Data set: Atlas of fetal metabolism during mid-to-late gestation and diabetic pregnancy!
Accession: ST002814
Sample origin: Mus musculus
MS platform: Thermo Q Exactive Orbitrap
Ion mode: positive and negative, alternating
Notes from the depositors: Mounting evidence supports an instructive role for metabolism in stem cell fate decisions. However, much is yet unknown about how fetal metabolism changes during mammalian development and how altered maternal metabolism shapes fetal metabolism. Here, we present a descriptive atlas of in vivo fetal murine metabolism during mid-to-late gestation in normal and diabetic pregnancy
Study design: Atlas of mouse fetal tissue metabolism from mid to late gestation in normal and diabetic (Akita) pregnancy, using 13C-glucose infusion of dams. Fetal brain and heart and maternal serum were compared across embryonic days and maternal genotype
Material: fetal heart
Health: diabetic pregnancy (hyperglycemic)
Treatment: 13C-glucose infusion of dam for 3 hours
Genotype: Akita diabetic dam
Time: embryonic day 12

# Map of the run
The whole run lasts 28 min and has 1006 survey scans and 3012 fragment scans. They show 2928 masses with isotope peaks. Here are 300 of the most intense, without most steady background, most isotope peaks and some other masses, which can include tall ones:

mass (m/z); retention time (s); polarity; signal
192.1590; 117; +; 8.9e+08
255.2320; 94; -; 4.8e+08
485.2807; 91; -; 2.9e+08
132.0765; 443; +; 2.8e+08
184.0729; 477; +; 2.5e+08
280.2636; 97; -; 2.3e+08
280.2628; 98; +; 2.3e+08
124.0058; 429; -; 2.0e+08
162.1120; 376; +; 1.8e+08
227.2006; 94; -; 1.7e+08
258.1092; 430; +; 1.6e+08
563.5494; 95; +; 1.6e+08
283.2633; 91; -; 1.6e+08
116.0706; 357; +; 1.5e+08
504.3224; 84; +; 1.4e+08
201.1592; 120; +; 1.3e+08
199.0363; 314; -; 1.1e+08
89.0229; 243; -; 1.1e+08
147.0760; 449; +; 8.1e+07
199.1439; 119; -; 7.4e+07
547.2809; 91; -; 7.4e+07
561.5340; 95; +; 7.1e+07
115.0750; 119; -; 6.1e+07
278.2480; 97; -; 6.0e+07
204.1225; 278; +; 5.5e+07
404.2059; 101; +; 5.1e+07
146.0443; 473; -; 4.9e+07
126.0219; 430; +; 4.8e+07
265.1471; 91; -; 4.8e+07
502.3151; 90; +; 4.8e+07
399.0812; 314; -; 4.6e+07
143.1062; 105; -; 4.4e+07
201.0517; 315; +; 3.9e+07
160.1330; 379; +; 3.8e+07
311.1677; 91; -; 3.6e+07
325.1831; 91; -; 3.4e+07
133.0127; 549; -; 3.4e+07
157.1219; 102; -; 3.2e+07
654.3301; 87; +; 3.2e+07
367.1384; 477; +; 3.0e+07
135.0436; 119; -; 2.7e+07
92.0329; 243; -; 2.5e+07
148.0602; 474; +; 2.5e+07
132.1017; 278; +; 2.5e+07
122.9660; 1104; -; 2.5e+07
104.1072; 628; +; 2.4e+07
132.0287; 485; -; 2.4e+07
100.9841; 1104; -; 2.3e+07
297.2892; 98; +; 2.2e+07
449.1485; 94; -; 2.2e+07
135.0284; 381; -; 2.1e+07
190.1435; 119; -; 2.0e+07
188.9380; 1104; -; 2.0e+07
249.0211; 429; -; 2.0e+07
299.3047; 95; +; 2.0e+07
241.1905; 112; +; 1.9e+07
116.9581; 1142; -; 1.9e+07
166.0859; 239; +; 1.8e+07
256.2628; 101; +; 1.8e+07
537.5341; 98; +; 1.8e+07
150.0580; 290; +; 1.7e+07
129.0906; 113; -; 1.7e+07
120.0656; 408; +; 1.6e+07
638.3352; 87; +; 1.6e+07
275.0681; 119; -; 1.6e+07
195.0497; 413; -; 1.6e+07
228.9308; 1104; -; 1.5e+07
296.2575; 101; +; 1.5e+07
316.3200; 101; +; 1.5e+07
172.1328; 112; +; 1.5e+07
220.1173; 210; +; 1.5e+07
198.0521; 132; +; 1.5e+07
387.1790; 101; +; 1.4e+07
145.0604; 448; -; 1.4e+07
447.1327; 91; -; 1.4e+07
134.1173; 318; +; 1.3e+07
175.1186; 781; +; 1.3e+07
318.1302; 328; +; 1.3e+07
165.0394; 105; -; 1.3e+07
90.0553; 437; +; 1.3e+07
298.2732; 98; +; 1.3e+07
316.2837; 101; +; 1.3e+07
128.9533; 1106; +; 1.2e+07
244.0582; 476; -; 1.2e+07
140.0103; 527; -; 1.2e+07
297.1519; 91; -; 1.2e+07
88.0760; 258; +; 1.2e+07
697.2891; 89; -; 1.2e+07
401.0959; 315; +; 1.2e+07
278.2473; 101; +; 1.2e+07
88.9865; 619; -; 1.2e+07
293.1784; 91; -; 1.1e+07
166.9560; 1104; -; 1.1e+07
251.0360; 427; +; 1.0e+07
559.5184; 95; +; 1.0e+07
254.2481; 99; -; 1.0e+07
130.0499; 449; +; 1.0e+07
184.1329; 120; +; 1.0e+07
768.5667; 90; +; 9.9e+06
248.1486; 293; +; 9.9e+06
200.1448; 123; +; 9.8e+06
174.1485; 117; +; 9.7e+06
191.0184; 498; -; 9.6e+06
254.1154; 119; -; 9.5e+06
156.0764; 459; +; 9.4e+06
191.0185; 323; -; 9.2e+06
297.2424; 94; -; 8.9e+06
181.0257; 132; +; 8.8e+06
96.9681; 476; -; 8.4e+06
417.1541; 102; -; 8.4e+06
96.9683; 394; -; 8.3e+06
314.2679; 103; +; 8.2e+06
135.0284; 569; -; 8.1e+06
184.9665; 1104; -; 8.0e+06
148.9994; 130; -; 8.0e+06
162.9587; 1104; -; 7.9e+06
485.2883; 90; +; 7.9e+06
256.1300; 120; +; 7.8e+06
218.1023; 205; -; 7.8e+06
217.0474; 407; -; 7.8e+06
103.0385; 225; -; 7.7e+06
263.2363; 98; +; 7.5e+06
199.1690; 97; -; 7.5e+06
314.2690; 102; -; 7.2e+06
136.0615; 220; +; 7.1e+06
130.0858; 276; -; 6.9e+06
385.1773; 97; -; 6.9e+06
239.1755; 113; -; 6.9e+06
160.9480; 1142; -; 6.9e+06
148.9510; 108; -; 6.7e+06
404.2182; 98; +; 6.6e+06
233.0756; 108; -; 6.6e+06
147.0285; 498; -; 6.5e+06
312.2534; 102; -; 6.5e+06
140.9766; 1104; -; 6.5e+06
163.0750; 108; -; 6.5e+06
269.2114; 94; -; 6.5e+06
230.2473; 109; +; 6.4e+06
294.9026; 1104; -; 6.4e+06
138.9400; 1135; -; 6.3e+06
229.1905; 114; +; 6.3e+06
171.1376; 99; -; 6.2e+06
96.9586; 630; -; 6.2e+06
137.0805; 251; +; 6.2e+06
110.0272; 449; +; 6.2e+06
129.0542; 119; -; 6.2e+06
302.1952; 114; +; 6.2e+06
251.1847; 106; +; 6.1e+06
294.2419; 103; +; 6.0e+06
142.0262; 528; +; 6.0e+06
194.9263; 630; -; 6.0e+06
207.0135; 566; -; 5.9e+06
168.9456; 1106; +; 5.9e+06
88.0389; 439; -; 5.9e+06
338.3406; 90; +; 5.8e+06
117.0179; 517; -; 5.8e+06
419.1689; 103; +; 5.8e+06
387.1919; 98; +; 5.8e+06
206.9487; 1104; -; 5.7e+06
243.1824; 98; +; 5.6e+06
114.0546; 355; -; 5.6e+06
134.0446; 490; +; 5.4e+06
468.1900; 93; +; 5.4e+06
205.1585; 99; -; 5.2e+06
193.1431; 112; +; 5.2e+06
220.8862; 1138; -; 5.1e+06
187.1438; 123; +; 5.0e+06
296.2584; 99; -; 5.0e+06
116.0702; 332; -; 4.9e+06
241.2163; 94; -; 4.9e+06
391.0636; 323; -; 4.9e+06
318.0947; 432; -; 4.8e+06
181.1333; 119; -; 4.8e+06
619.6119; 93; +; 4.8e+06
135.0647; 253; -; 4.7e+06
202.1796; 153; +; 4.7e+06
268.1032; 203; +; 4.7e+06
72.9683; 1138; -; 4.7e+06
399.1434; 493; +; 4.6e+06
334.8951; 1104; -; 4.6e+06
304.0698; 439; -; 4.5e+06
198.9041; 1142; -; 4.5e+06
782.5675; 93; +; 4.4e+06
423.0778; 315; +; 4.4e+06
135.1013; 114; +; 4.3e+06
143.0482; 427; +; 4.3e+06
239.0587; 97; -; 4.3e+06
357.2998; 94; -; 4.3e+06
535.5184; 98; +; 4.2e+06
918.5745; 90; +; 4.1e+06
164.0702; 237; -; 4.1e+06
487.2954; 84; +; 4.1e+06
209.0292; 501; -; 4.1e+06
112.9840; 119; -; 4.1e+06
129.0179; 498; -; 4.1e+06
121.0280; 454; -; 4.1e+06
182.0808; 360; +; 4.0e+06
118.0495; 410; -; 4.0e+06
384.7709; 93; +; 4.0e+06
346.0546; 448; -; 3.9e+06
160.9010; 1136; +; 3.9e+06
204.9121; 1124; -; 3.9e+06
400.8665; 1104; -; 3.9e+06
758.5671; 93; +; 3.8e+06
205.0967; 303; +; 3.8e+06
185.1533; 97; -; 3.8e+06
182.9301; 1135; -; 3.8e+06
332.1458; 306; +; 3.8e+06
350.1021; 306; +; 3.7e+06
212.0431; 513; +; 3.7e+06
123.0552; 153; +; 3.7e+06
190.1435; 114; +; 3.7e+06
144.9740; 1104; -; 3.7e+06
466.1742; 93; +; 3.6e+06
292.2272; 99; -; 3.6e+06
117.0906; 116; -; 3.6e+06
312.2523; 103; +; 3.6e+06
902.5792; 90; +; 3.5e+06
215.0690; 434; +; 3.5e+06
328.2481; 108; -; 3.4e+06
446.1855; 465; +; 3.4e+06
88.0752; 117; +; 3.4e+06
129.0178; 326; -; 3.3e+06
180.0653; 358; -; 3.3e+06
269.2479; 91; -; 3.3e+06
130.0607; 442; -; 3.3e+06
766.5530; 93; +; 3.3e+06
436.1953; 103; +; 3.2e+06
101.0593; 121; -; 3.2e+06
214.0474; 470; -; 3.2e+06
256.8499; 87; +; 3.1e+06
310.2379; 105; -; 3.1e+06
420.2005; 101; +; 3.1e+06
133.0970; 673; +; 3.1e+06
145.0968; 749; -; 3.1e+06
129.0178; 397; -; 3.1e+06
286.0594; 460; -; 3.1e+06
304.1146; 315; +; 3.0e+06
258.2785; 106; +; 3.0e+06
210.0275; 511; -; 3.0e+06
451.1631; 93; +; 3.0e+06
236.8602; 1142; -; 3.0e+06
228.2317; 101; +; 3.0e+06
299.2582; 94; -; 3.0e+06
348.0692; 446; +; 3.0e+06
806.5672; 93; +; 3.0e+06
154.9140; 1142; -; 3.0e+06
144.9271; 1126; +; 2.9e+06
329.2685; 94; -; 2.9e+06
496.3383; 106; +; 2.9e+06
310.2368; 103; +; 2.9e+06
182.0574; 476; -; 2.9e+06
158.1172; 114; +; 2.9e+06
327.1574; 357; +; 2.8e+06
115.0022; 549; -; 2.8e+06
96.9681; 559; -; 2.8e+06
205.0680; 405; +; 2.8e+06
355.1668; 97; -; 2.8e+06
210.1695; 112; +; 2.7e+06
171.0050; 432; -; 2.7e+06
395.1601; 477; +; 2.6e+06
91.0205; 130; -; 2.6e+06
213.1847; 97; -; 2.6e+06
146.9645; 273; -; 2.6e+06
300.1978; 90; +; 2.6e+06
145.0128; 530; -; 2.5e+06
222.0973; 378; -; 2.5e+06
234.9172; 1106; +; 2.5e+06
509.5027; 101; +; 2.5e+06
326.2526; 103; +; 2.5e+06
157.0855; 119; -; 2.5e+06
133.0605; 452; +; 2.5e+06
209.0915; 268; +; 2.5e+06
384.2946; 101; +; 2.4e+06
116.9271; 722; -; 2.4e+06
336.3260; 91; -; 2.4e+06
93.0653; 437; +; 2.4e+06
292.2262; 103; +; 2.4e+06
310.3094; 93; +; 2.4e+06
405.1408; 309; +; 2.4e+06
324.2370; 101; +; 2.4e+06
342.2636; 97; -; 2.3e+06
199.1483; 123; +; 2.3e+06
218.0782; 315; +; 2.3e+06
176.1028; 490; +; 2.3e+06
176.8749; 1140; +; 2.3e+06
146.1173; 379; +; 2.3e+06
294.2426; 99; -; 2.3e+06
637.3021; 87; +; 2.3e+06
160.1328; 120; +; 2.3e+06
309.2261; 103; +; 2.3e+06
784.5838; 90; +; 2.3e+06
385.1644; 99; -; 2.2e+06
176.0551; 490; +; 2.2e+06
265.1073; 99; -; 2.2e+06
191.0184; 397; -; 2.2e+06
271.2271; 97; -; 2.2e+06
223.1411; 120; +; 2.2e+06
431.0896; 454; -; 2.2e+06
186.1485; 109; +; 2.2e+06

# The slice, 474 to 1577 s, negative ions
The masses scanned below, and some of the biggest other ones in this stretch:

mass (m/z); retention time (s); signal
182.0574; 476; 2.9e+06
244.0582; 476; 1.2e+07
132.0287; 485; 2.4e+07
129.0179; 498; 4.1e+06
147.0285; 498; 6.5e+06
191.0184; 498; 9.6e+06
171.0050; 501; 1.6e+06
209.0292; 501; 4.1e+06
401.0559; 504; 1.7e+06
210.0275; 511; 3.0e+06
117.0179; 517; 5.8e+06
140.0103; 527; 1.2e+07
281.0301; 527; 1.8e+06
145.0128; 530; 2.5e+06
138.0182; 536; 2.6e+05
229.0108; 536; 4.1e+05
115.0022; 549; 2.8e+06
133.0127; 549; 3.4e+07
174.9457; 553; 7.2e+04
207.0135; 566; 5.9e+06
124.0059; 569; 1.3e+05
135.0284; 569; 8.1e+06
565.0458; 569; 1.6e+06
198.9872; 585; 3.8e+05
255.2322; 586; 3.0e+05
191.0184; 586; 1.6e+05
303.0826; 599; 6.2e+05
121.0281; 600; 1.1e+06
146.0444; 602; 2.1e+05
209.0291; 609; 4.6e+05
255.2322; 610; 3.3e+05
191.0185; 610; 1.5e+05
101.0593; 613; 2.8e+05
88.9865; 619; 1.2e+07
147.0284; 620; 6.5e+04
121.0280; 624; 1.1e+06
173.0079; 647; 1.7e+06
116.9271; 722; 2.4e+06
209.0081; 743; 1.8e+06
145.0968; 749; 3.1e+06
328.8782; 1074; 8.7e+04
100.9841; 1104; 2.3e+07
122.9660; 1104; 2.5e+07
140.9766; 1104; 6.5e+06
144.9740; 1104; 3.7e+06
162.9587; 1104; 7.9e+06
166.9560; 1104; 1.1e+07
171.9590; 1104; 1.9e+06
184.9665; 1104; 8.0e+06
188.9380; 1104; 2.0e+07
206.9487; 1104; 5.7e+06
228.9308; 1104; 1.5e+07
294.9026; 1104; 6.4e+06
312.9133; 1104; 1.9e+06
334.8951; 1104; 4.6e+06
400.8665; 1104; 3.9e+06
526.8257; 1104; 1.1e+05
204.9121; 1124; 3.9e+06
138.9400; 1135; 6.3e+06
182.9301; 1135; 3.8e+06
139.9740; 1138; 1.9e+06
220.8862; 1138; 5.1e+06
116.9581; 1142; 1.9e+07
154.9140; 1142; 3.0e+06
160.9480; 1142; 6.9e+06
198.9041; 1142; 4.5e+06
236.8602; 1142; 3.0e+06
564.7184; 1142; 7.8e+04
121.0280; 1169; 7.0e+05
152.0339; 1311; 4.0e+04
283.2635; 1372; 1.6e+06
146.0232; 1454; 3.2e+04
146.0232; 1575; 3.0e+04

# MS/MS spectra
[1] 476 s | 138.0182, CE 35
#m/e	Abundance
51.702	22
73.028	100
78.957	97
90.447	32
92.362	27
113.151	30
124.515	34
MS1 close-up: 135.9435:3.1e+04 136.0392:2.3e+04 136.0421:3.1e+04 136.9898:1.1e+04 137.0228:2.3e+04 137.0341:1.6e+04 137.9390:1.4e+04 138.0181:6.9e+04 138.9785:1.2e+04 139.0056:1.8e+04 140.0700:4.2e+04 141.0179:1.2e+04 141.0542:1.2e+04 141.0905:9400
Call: Reads as inorganic or metal-containing ion. This scan alone may not settle the call.

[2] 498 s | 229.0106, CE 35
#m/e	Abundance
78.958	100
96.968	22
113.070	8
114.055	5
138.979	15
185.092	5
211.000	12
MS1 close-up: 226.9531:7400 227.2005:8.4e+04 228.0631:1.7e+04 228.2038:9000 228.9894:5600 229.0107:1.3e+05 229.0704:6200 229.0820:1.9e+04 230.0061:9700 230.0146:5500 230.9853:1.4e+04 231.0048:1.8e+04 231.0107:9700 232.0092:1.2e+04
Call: Ion formula C5H10O8P-; adduct and structure open. This scan alone may not settle the call. Some main peaks are unassigned, so the spectrum may be mixed.

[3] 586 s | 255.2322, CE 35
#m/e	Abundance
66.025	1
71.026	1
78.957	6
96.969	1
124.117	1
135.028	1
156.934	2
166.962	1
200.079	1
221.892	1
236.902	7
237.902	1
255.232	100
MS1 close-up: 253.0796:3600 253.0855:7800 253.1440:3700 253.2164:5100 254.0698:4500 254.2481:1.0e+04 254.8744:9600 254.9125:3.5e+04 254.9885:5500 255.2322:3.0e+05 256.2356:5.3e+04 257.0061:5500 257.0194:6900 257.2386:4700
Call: Ion C16H31O2-, likely [M-H]- of C16H32O2; structure open.

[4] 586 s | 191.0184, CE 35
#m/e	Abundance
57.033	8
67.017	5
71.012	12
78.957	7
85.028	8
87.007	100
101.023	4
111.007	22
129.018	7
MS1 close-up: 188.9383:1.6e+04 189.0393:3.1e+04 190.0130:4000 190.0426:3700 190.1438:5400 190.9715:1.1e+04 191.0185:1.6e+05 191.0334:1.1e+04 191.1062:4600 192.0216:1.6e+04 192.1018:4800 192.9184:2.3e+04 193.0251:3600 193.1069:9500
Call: Ion C6H7O7-, likely [M-H]- of C6H8O7; structure open. Some main peaks are unassigned, so the spectrum may be mixed.

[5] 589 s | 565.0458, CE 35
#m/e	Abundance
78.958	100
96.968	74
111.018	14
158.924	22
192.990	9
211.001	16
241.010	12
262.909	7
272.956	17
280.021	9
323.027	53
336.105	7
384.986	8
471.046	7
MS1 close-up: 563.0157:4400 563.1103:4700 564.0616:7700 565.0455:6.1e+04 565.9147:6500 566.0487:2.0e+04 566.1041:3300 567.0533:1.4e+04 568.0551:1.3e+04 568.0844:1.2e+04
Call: Likely Uridine diphosphate glucose, O=c1nc(O)ccn1C1OC(COP(=O)(O)OP(=O)(O)OC2OC(CO)C(O)C(O)C2O)C(O)C1O or a close isomer (C15H24N2O17P2, [M-H]-).

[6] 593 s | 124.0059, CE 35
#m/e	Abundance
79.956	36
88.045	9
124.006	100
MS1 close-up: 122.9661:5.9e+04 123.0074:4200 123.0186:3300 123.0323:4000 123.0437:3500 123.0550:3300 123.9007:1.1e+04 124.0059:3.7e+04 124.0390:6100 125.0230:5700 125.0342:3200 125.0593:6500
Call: Reads as inorganic or metal-containing ion. This scan alone may not settle the call.

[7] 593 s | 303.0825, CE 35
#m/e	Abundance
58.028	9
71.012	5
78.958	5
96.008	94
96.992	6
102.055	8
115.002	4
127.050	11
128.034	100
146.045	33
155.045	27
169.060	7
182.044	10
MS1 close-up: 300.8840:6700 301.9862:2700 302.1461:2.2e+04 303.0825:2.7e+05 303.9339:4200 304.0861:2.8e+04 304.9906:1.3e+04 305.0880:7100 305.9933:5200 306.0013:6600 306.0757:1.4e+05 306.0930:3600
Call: Likely spaglumic acid, CC(=O)NC(CC(=O)O)C(=O)NC(CCC(=O)O)C(=O)O or a close isomer (C11H16N2O8, [M-H]-).

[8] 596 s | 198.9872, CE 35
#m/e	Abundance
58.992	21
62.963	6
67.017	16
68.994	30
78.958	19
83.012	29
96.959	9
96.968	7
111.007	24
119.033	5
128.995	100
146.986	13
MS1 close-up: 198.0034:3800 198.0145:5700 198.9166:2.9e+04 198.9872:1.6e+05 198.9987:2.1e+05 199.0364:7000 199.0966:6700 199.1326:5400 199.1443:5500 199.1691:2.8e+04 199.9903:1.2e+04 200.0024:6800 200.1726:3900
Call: Tentative composition C7H3O7-. Some main peaks are unassigned, so the spectrum may be mixed. The spectrum may be mixed.

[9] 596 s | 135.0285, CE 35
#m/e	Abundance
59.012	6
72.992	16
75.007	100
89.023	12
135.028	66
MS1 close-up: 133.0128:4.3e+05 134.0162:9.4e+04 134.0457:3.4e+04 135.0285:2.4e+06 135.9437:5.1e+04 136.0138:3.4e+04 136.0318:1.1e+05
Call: Precursor loses CH2O2 to 89.023, C2H4O2 to 75.007.

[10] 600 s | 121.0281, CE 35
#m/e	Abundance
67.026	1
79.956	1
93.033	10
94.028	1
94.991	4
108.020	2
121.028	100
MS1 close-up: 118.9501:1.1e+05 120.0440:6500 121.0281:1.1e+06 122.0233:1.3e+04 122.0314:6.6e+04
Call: Precursor loses CO to 93.033. Fragments with one fitting formula: 108.020 C4H2N3O-.

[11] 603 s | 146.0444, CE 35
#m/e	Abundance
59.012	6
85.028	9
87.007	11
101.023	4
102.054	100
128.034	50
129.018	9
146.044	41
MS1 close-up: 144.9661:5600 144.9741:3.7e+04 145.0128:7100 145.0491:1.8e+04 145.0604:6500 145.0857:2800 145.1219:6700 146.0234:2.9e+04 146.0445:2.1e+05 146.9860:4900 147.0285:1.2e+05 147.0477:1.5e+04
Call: Precursor loses H2O to 128.034, CO2 to 102.054.

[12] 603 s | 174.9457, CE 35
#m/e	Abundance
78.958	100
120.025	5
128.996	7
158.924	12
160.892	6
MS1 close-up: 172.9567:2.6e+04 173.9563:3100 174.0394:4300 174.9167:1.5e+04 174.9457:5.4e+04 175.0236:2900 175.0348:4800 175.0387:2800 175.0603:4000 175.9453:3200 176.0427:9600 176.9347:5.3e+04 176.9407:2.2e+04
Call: Reads as inorganic or metal-containing ion. This scan alone may not settle the call.

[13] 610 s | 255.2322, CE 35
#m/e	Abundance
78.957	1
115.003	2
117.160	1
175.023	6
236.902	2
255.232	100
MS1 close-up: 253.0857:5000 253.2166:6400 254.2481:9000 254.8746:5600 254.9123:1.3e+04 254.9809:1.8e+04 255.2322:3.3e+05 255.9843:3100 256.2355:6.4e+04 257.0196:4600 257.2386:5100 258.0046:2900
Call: Ion C16H31O2-, likely [M-H]- of C16H32O2; structure open.

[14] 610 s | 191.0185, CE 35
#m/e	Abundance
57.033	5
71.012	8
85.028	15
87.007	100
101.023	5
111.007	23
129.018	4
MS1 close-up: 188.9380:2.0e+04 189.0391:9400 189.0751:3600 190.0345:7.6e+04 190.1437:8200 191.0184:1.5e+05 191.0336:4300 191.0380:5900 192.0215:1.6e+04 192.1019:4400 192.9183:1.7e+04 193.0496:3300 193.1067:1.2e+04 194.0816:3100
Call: Ion C6H7O7-, likely [M-H]- of C6H8O7; structure open. Some main peaks are unassigned, so the spectrum may be mixed.

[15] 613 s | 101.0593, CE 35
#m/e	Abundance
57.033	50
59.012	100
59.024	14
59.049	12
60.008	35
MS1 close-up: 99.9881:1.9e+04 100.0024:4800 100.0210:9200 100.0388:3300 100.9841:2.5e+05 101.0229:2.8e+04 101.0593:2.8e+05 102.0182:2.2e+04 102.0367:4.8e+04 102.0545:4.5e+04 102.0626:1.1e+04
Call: Precursor loses C3H6 to 59.012. The spectrum may be mixed.

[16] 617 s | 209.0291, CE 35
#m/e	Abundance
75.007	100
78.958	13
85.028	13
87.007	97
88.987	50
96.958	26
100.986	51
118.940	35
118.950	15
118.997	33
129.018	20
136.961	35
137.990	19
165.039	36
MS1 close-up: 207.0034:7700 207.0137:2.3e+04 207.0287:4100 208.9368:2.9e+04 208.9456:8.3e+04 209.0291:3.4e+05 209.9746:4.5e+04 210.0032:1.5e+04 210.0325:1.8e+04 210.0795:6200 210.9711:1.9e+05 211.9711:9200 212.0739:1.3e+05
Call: Ion C6H9O8-, likely [M-H]- of C6H10O8; structure open. Some main peaks are unassigned, so the spectrum may be mixed.

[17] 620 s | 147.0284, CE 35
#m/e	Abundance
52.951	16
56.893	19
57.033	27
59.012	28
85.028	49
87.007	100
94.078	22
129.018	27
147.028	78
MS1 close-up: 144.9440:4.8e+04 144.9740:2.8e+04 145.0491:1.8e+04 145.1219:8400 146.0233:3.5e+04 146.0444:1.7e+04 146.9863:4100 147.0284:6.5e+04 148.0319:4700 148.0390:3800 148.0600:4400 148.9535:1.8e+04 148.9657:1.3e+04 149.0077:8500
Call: Precursor loses H2O to 129.018, C2H4O2 to 87.007.

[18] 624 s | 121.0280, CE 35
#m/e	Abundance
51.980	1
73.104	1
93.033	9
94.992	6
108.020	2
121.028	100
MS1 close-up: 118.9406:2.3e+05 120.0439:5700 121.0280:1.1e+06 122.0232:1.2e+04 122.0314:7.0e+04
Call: Precursor loses CO to 93.033. Fragments with one fitting formula: 108.020 C4H2N3O-.

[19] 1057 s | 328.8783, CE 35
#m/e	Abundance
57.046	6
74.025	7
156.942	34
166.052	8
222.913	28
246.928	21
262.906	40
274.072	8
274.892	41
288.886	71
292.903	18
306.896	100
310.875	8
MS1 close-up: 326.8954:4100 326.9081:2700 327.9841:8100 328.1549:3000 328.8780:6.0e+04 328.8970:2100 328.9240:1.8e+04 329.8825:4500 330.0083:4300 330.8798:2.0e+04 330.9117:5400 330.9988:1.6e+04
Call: Reads as inorganic or metal-containing ion.

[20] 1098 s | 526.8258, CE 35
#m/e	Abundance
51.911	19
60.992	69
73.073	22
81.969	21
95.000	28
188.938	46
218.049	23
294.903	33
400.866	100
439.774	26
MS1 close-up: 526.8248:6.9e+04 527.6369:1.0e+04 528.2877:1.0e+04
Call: Reads as inorganic or metal-containing ion.

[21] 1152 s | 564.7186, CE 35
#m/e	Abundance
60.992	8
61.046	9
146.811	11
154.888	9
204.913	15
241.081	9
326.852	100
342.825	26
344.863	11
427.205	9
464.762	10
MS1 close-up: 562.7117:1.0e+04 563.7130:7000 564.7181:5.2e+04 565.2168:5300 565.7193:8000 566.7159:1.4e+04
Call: Reads as inorganic or metal-containing ion.

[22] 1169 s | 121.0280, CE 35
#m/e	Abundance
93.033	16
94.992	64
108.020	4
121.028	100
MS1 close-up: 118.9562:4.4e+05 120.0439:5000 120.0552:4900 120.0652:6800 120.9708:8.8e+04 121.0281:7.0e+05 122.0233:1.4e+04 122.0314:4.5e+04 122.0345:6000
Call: Precursor loses CO to 93.033. Fragments with one fitting formula: 108.020 C4H2N3O-.

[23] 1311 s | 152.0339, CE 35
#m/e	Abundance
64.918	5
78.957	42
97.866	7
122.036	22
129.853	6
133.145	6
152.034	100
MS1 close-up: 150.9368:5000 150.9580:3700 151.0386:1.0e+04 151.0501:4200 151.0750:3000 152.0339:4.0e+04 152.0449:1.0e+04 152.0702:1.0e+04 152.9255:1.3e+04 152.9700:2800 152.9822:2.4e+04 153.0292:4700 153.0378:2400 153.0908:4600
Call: Fragments with one fitting formula: 122.036 C5H4N3O-.

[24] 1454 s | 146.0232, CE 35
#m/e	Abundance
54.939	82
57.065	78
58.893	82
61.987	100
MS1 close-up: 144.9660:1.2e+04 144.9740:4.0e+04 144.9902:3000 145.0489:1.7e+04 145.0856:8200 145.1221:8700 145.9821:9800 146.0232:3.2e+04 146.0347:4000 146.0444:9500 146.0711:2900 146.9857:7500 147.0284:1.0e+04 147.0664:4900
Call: Reads as inorganic or metal-containing ion.

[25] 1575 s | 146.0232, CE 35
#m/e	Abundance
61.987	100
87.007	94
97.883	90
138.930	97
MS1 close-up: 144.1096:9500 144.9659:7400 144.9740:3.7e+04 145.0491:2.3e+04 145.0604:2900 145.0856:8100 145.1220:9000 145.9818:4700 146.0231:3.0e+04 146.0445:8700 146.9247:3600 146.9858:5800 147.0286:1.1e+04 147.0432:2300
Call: Reads as inorganic or metal-containing ion.

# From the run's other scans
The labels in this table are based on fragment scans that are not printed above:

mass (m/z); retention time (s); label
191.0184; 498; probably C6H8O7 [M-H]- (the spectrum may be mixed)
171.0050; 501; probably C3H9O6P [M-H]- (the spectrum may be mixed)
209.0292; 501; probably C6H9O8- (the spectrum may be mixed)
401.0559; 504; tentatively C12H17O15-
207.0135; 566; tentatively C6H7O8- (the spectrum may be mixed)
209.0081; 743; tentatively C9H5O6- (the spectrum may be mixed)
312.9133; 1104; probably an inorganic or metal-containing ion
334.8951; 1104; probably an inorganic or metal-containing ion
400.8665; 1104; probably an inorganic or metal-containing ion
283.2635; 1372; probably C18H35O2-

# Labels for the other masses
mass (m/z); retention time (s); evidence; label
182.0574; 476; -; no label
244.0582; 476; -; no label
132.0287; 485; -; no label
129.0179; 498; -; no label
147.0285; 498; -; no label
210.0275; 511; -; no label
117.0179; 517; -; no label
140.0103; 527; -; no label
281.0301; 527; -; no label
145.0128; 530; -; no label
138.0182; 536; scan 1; probably an inorganic or metal-containing ion
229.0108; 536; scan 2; probably C5H10O8P- (the spectrum may be mixed)
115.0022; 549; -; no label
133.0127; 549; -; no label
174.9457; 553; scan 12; probably an inorganic or metal-containing ion
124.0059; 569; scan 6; probably an inorganic or metal-containing ion
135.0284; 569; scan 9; no label
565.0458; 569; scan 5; likely Uridine diphosphate glucose or an isomer, C15H24N2O17P2 [M-H]-
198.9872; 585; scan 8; tentatively C7H3O7- (the spectrum may be mixed)
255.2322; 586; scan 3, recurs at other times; probably C16H32O2 [M-H]- (perhaps background, or a peak's tail)
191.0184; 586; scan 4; probably C6H8O7 [M-H]- (the spectrum may be mixed)
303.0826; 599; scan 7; likely spaglumic acid or an isomer, C11H16N2O8 [M-H]-
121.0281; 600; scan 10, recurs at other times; no label (perhaps background, or a peak's tail)
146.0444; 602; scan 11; no label
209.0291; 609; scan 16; probably C6H10O8 [M-H]- (the spectrum may be mixed)
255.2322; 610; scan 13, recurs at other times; probably C16H32O2 [M-H]- (perhaps background, or a peak's tail)
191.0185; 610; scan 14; probably C6H8O7 [M-H]- (the spectrum may be mixed)
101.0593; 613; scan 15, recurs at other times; no label (perhaps background, or a peak's tail)
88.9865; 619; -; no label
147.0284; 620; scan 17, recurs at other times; no label (perhaps background, or a peak's tail)
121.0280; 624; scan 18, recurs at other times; no label (perhaps background, or a peak's tail)
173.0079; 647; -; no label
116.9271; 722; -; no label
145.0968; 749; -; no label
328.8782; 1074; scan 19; probably an inorganic or metal-containing ion
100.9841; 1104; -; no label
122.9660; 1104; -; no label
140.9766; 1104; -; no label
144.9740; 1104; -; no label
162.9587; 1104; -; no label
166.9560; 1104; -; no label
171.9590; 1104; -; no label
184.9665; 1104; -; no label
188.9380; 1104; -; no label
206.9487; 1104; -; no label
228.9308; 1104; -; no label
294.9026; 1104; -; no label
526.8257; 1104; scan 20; probably an inorganic or metal-containing ion
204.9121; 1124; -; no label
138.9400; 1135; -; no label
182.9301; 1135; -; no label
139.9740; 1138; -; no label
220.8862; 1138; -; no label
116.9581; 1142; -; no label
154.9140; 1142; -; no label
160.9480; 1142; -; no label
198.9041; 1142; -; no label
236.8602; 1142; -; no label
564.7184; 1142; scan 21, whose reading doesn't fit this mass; no label
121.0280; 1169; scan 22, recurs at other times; no label (perhaps background, or a peak's tail)
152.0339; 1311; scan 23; no label
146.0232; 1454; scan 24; probably an inorganic or metal-containing ion
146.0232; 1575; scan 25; probably an inorganic or metal-containing ion